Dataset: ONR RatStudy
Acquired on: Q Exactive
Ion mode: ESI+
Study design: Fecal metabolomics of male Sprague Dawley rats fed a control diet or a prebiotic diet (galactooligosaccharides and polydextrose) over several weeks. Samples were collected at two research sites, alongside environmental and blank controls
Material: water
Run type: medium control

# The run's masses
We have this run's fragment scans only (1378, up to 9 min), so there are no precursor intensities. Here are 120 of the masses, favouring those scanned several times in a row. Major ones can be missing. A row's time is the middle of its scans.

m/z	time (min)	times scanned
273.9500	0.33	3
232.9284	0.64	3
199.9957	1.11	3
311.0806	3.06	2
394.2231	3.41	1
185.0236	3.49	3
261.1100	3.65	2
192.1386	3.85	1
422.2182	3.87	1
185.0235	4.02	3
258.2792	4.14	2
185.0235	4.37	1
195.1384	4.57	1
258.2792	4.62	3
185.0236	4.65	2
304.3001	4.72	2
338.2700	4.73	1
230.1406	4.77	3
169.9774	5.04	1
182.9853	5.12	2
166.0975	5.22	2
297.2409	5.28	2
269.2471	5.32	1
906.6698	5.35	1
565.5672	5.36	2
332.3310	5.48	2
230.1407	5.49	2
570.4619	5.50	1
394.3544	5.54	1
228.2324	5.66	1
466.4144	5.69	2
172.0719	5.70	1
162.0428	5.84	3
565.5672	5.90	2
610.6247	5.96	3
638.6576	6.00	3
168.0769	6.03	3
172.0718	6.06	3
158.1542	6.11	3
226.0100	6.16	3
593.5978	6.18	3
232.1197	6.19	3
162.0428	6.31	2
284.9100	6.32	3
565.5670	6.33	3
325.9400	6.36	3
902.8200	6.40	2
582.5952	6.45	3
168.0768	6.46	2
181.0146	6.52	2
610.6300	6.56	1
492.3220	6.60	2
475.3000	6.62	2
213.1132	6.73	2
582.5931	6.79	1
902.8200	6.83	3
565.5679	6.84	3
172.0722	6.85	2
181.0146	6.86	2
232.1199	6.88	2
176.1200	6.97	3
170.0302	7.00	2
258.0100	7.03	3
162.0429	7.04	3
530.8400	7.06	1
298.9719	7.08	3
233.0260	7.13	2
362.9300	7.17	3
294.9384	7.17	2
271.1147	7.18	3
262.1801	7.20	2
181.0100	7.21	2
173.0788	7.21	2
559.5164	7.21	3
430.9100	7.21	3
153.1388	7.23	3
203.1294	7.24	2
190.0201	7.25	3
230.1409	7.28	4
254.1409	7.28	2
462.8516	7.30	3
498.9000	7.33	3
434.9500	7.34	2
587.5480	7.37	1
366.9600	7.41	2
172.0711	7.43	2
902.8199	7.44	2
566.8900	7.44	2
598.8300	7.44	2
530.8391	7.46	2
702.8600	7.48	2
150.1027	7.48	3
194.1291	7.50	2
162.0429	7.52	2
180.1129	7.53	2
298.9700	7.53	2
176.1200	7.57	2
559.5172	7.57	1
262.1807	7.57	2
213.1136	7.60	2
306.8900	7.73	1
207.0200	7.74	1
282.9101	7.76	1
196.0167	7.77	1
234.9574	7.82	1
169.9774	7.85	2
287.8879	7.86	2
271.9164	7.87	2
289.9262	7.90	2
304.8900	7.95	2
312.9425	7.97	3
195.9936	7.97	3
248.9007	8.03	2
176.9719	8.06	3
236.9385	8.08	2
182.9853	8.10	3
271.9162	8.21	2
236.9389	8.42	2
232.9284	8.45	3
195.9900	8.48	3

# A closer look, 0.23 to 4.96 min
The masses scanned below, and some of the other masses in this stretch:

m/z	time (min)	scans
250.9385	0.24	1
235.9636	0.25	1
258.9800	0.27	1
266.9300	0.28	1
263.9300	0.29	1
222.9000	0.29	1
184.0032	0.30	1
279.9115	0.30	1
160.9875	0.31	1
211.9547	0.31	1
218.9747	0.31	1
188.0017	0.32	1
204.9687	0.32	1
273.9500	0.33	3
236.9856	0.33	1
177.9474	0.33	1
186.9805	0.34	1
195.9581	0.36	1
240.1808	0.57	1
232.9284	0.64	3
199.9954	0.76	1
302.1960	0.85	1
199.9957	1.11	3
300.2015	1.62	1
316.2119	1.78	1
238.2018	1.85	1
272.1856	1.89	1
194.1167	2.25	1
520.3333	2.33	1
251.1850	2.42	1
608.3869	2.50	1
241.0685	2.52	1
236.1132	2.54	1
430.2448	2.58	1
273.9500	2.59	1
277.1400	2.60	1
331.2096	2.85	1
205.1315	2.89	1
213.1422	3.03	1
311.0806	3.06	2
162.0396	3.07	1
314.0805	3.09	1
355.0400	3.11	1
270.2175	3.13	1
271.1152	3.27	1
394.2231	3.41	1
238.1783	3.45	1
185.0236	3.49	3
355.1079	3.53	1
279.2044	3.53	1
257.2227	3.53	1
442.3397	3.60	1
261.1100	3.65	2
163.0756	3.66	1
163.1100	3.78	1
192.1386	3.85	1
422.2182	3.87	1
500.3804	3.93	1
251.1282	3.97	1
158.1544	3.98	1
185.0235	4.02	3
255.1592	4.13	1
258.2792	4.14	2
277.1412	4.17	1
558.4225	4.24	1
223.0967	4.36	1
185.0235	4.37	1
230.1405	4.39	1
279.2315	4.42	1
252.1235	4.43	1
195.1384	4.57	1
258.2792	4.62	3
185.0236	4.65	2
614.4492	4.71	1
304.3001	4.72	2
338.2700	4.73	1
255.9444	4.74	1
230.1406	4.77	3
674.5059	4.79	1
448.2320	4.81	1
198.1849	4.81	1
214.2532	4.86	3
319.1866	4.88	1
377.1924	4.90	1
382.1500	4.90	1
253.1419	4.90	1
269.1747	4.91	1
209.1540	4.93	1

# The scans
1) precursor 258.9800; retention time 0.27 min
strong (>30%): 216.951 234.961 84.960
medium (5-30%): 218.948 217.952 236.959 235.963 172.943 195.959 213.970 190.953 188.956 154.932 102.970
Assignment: Likely inorganic or metal-containing ion.

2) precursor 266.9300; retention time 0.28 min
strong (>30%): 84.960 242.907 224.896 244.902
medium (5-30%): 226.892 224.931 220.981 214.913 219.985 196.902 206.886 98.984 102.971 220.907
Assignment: Likely inorganic or metal-containing ion.

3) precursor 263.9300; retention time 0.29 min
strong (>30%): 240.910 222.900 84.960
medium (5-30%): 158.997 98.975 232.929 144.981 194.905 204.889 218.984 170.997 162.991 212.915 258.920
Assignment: Likely inorganic or metal-containing ion.

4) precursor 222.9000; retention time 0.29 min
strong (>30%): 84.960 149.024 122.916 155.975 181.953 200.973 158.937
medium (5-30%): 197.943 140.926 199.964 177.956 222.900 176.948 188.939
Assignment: Likely inorganic or metal-containing ion.

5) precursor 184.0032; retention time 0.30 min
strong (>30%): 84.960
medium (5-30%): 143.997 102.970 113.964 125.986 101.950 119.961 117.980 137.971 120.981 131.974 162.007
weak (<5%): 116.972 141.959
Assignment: Likely inorganic or metal-containing ion. This scan alone may not settle the call.

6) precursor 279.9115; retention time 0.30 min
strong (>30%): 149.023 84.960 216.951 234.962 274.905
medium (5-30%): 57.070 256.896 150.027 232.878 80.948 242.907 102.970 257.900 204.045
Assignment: Likely inorganic or metal-containing ion.

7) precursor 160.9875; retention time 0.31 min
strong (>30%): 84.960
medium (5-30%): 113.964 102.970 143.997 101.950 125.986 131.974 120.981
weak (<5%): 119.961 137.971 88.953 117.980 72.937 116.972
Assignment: Likely inorganic or metal-containing ion.

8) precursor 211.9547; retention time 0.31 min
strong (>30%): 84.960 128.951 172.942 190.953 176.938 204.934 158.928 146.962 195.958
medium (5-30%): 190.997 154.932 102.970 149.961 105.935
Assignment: Unassigned.

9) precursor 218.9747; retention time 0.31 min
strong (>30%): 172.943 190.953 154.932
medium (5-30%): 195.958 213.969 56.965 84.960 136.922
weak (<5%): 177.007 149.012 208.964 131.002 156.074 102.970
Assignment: Likely inorganic or metal-containing ion.

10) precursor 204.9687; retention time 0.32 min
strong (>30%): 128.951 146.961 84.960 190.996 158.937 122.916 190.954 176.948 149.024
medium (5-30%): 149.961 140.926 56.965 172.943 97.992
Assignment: Likely inorganic or metal-containing ion.

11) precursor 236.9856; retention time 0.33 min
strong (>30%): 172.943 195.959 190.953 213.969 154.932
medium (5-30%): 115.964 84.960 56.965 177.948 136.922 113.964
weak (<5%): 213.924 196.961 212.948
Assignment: Likely inorganic or metal-containing ion.

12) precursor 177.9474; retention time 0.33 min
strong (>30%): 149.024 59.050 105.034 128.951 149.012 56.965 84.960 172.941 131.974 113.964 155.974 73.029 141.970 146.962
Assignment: Likely inorganic or metal-containing ion.

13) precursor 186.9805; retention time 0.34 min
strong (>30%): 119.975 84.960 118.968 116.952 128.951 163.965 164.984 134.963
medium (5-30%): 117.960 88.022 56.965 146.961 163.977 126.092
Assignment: Likely inorganic or metal-containing ion.

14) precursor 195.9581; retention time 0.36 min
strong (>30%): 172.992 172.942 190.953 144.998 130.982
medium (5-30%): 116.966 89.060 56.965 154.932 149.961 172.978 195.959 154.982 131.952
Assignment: Likely inorganic or metal-containing ion.

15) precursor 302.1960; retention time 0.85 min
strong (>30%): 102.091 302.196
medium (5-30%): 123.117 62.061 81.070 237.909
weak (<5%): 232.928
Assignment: Fragment formulas: 123.117 C9H15+, 102.091 C5H12NO+, 81.070 C6H9+, 62.061 C2H8NO+. Tentatively CC1(C)CC(OC(=O)CCC(=O)O)CC(C)(C)N1CCO (C15H27NO5, [M+H]+).
Candidates for C15H27NO5 [M+H]+, with the chance of each: 0.64 CC1(C)CC(OC(=O)CCC(=O)O)CC(C)(C)N1CCO; 0.05 CC1(C)CC(O)CC(C)(C)N1CCOC(=O)CCC(=O)O; 0.04 CCON1C(C)(C)CC(OC(=O)CCC(=O)O)CC1(C)C; 0.03 CC(O)N1C(C)(C)CC(OC(=O)CCC(=O)O)CC1(C)C; 0.24 none of these

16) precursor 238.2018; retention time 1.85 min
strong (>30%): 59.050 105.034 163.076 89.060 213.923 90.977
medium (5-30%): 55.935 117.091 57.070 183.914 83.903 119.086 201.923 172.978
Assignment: Unknown.

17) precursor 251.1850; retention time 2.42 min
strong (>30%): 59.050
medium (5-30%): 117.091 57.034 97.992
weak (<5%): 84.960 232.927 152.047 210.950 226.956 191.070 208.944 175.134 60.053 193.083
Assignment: Tentatively Tetrapropylene glycol, CC(O)COC(C)COC(C)COC(C)CO (C12H26O5, [M+H]+). This scan alone may not settle the call.
Candidates for C12H26O5 [M+H]+, with the chance of each: 0.55 Tetrapropylene glycol, CC(O)COC(C)COC(C)COC(C)CO; 0.04 CC(O)COC(C)COCC(C)OCC(C)O; 0.41 none of these

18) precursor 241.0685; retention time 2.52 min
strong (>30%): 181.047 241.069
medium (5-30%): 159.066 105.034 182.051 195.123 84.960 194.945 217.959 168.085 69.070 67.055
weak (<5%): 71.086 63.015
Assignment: Precursor loses C2H4O2 to 181.047. Fragment formulas: 181.047 C7H10NaO4+, 159.066 C7H11O4+, 105.034 C7H5O+. Likely triacetin, CC(=O)OCC(COC(C)=O)OC(C)=O (C9H14O6, [M+Na]+). Class: Glycerolipids.
Candidates for C9H14O6 [M+Na]+, with the chance of each: 0.86 triacetin, CC(=O)OCC(COC(C)=O)OC(C)=O; 0.14 none of these

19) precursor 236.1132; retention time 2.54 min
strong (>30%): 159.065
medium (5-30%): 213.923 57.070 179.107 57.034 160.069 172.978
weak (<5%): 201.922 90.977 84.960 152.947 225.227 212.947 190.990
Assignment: Elutes with scan 18, and together they fit one molecule, C9H14O6, as [M+Na]+ there and [M+NH4]+ here. Fragment formulas: 159.065 C7H11O4+, 57.070 C4H9+. Likely triacetin, CC(=O)OCC(COC(C)=O)OC(C)=O (C9H14O6, [M+NH4]+).
Candidates for C9H14O6 [M+NH4]+, with the chance of each: 0.87 triacetin, CC(=O)OCC(COC(C)=O)OC(C)=O; 0.13 none of these

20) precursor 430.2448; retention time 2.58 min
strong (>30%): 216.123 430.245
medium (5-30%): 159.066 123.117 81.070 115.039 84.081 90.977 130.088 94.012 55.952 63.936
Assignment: Assigned ions: 216.123 C10H18NO4+, 159.066 C7H11O4+, 123.117 C9H15+. Likely COC(=O)CCC(=O)OCCN1C(C)(C)CC(OC(=O)CCC(=O)OC)CC1(C)C (C21H35NO8, [M+H]+).
Candidates for C21H35NO8 [M+H]+, with the chance of each: 0.75 COC(=O)CCC(=O)OCCN1C(C)(C)CC(OC(=O)CCC(=O)OC)CC1(C)C; 0.25 none of these

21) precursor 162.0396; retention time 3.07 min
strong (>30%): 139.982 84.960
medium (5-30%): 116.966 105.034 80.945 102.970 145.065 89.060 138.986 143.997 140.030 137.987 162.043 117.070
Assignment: Unassigned.

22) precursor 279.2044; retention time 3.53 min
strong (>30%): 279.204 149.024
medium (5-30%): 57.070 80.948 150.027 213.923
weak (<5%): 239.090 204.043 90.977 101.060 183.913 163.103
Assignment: Composition C14H28N2NaO2+; not identified further. This ion alone may not settle the call.

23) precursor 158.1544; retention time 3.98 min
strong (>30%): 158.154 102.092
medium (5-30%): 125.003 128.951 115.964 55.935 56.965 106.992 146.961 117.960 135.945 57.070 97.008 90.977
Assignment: Precursor loses C4H8 to 102.092. Fragment formulas: 102.092 C5H12NO+, 57.070 C4H9+. Likely formula C9H19NO ([M+H]+, ion C9H20NO+). Some main peaks are unassigned, so the spectrum may be mixed.

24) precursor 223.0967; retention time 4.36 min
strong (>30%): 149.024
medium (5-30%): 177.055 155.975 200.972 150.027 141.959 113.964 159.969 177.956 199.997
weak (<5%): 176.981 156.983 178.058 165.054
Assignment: Precursor loses C2H6O to 177.055. Fragment formulas: 177.055 C10H9O3+, 149.024 C8H5O3+. Tentatively Diethyl phthalate, CCOC(=O)c1ccccc1C(=O)OCC (C12H14O4, [M+H]+). Class: Benzene and substituted derivatives.
Candidates for C12H14O4 [M+H]+, with the chance of each: 0.66 Diethyl phthalate, CCOC(=O)c1ccccc1C(=O)OCC; 0.34 none of these

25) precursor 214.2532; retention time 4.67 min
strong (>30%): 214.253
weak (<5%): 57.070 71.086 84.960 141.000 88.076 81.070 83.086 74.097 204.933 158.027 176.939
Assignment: Peaks explained: 71.086 C5H11+, 57.070 C4H9+. Likely formula C14H31N ([M+H]+, ion C14H32N+).

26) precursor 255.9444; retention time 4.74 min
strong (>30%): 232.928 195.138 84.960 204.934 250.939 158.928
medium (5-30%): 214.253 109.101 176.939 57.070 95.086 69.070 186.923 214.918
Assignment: Unassigned.

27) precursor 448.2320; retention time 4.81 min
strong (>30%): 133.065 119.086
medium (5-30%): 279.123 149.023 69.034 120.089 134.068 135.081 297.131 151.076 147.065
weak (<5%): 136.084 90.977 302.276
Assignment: Assigned product ions: 279.123 C15H19O5+, 133.065 C9H9O+, 119.086 C9H11+. Likely formula C24H30O7 ([M+NH4]+, ion C24H34NO7+).

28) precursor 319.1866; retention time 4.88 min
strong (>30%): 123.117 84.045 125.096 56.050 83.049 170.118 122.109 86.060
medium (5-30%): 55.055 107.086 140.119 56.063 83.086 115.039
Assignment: Likely formula C14H23NO6 ([M+NH4]+, ion C14H27N2O6+). This ion alone may not settle the call.

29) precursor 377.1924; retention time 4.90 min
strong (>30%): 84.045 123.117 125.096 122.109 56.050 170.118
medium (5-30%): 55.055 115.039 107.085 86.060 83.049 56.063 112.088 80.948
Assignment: Fragments with one fitting formula: 170.118 C9H16NO2+, 123.117 C9H15+, 84.045 C4H6NO+, 56.050 C3H6N+, 55.055 C4H7+. Formula candidates: C16H29N2O8+, score 0.37.

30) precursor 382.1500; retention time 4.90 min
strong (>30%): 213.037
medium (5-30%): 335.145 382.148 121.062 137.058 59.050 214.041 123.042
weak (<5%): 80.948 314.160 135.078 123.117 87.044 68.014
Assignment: Peaks explained: 213.037 C7H10NaO6+, 137.058 C6H10NaO2+, 121.062 C6H10NaO+. Tentative composition C16H25NNaO8+.

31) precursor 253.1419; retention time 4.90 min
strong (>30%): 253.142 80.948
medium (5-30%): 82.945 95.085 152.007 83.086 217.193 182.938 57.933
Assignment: Fragments with one fitting formula: 95.085 C7H11+, 83.086 C6H11+.

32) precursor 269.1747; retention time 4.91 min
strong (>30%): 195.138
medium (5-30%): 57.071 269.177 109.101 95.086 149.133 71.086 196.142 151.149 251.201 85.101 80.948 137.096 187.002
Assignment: Fragments: 195.138 C12H19O2+, 149.133 C11H17+, 109.101 C8H13+, 95.086 C7H11+, 71.086 C5H11+, 57.071 C4H9+. Likely formula C15H24O4 ([M+H]+, ion C15H25O4+).

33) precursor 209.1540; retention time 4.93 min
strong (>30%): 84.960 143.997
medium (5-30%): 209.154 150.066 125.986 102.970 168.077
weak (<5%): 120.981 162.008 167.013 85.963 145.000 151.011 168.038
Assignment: Tentative composition C13H21O2+. This spectrum alone may not be enough to confirm it. Some main peaks are unassigned, so the spectrum may be mixed.

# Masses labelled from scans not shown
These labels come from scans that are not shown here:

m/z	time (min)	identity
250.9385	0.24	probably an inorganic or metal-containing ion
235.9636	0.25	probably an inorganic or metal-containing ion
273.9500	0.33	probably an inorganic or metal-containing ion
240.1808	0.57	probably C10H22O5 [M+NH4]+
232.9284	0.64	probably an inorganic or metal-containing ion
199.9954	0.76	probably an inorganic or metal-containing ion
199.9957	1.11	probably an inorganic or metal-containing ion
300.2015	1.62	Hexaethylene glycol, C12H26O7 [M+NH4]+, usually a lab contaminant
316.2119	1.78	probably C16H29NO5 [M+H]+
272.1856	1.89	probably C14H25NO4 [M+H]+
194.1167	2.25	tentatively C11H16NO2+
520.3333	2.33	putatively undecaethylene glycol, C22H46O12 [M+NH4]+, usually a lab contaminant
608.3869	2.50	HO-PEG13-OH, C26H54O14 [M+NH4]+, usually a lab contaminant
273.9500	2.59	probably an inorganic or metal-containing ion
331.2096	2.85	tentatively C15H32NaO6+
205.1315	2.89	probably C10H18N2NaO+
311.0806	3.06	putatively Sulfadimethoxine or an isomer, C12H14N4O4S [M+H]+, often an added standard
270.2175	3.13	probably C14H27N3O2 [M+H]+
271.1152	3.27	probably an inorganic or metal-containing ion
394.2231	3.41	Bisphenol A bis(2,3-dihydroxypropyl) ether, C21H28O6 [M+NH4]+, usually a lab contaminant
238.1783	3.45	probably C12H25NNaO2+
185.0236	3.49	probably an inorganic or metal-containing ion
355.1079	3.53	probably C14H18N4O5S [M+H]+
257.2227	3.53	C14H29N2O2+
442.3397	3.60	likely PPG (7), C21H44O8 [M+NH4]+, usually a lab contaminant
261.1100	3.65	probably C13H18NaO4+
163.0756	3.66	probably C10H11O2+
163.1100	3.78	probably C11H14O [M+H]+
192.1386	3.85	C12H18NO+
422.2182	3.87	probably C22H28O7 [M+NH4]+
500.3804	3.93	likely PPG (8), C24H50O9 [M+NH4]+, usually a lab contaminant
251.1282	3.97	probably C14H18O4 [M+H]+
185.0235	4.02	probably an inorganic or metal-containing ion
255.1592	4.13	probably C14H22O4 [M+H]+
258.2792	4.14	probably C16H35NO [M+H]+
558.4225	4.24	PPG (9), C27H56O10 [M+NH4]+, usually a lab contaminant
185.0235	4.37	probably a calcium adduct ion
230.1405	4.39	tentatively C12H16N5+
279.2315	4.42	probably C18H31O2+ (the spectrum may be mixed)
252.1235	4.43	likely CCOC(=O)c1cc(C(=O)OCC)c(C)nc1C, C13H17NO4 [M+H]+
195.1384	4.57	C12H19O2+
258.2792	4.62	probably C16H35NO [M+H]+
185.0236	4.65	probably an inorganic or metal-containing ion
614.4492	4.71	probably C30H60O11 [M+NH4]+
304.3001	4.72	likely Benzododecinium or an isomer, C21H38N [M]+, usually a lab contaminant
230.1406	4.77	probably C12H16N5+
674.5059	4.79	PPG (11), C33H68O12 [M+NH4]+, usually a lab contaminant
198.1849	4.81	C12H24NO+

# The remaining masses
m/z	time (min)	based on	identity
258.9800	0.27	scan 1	probably an inorganic or metal-containing ion
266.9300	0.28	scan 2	probably an inorganic or metal-containing ion
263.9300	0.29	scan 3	probably an inorganic or metal-containing ion
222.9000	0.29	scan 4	probably an inorganic or metal-containing ion
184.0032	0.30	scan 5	probably an inorganic or metal-containing ion
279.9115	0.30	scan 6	probably an inorganic or metal-containing ion
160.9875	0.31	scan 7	probably an inorganic or metal-containing ion
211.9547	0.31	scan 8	unlabelled
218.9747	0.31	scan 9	probably an inorganic or metal-containing ion
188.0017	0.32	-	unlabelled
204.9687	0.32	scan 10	probably an inorganic or metal-containing ion
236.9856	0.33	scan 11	probably an inorganic or metal-containing ion
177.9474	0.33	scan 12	probably an inorganic or metal-containing ion
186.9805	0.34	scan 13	probably an inorganic or metal-containing ion
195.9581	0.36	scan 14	probably an inorganic or metal-containing ion
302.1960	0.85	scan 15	tentatively CC1(C)CC(OC(=O)CCC(=O)O)CC(C)(C)N1CCO, C15H27NO5 [M+H]+, usually a lab contaminant
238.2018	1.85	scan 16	unlabelled
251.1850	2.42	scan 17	tentatively Tetrapropylene glycol, C12H26O5 [M+H]+, usually a lab contaminant
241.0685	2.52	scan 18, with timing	probably [M+Na]+ of the molecule that gives 236.1132 (likely triacetin)
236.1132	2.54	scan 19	likely triacetin, C9H14O6 [M+NH4]+
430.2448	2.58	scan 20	likely COC(=O)CCC(=O)OCCN1C(C)(C)CC(OC(=O)CCC(=O)OC)CC1(C)C, C21H35NO8 [M+H]+, usually a lab contaminant
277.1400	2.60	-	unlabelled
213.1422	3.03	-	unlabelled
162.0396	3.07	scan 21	unlabelled
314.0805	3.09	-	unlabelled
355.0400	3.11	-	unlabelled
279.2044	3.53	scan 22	probably C14H28N2NaO2+
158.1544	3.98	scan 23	probably C9H19NO [M+H]+ (the spectrum may be mixed)
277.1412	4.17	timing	probably [M+Na]+ of the molecule that gives 255.1592 (C14H22O4)
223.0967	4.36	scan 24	tentatively Diethyl phthalate, C12H14O4 [M+H]+, usually a lab contaminant
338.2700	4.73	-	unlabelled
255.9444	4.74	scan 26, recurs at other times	unlabelled (perhaps background, or a peak's tail)
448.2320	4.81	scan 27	probably C24H30O7 [M+NH4]+
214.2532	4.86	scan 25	probably C14H31N [M+H]+
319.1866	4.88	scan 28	probably C14H23NO6 [M+NH4]+
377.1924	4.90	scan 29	unlabelled
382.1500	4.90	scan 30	tentatively C16H25NNaO8+
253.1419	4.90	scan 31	unlabelled
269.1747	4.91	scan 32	probably C15H24O4 [M+H]+
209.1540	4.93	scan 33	tentatively C13H21O2+ (the spectrum may be mixed)

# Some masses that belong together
- At 2.54 min, 2 masses probably come from one molecule, likely triacetin (C9H14O6): 236.1132 [M+NH4]+ and 241.0685 [M+Na]+.
- At 4.13 min, 2 masses probably come from one molecule, C14H22O4: 255.1592 [M+H]+ and 277.1412 [M+Na]+.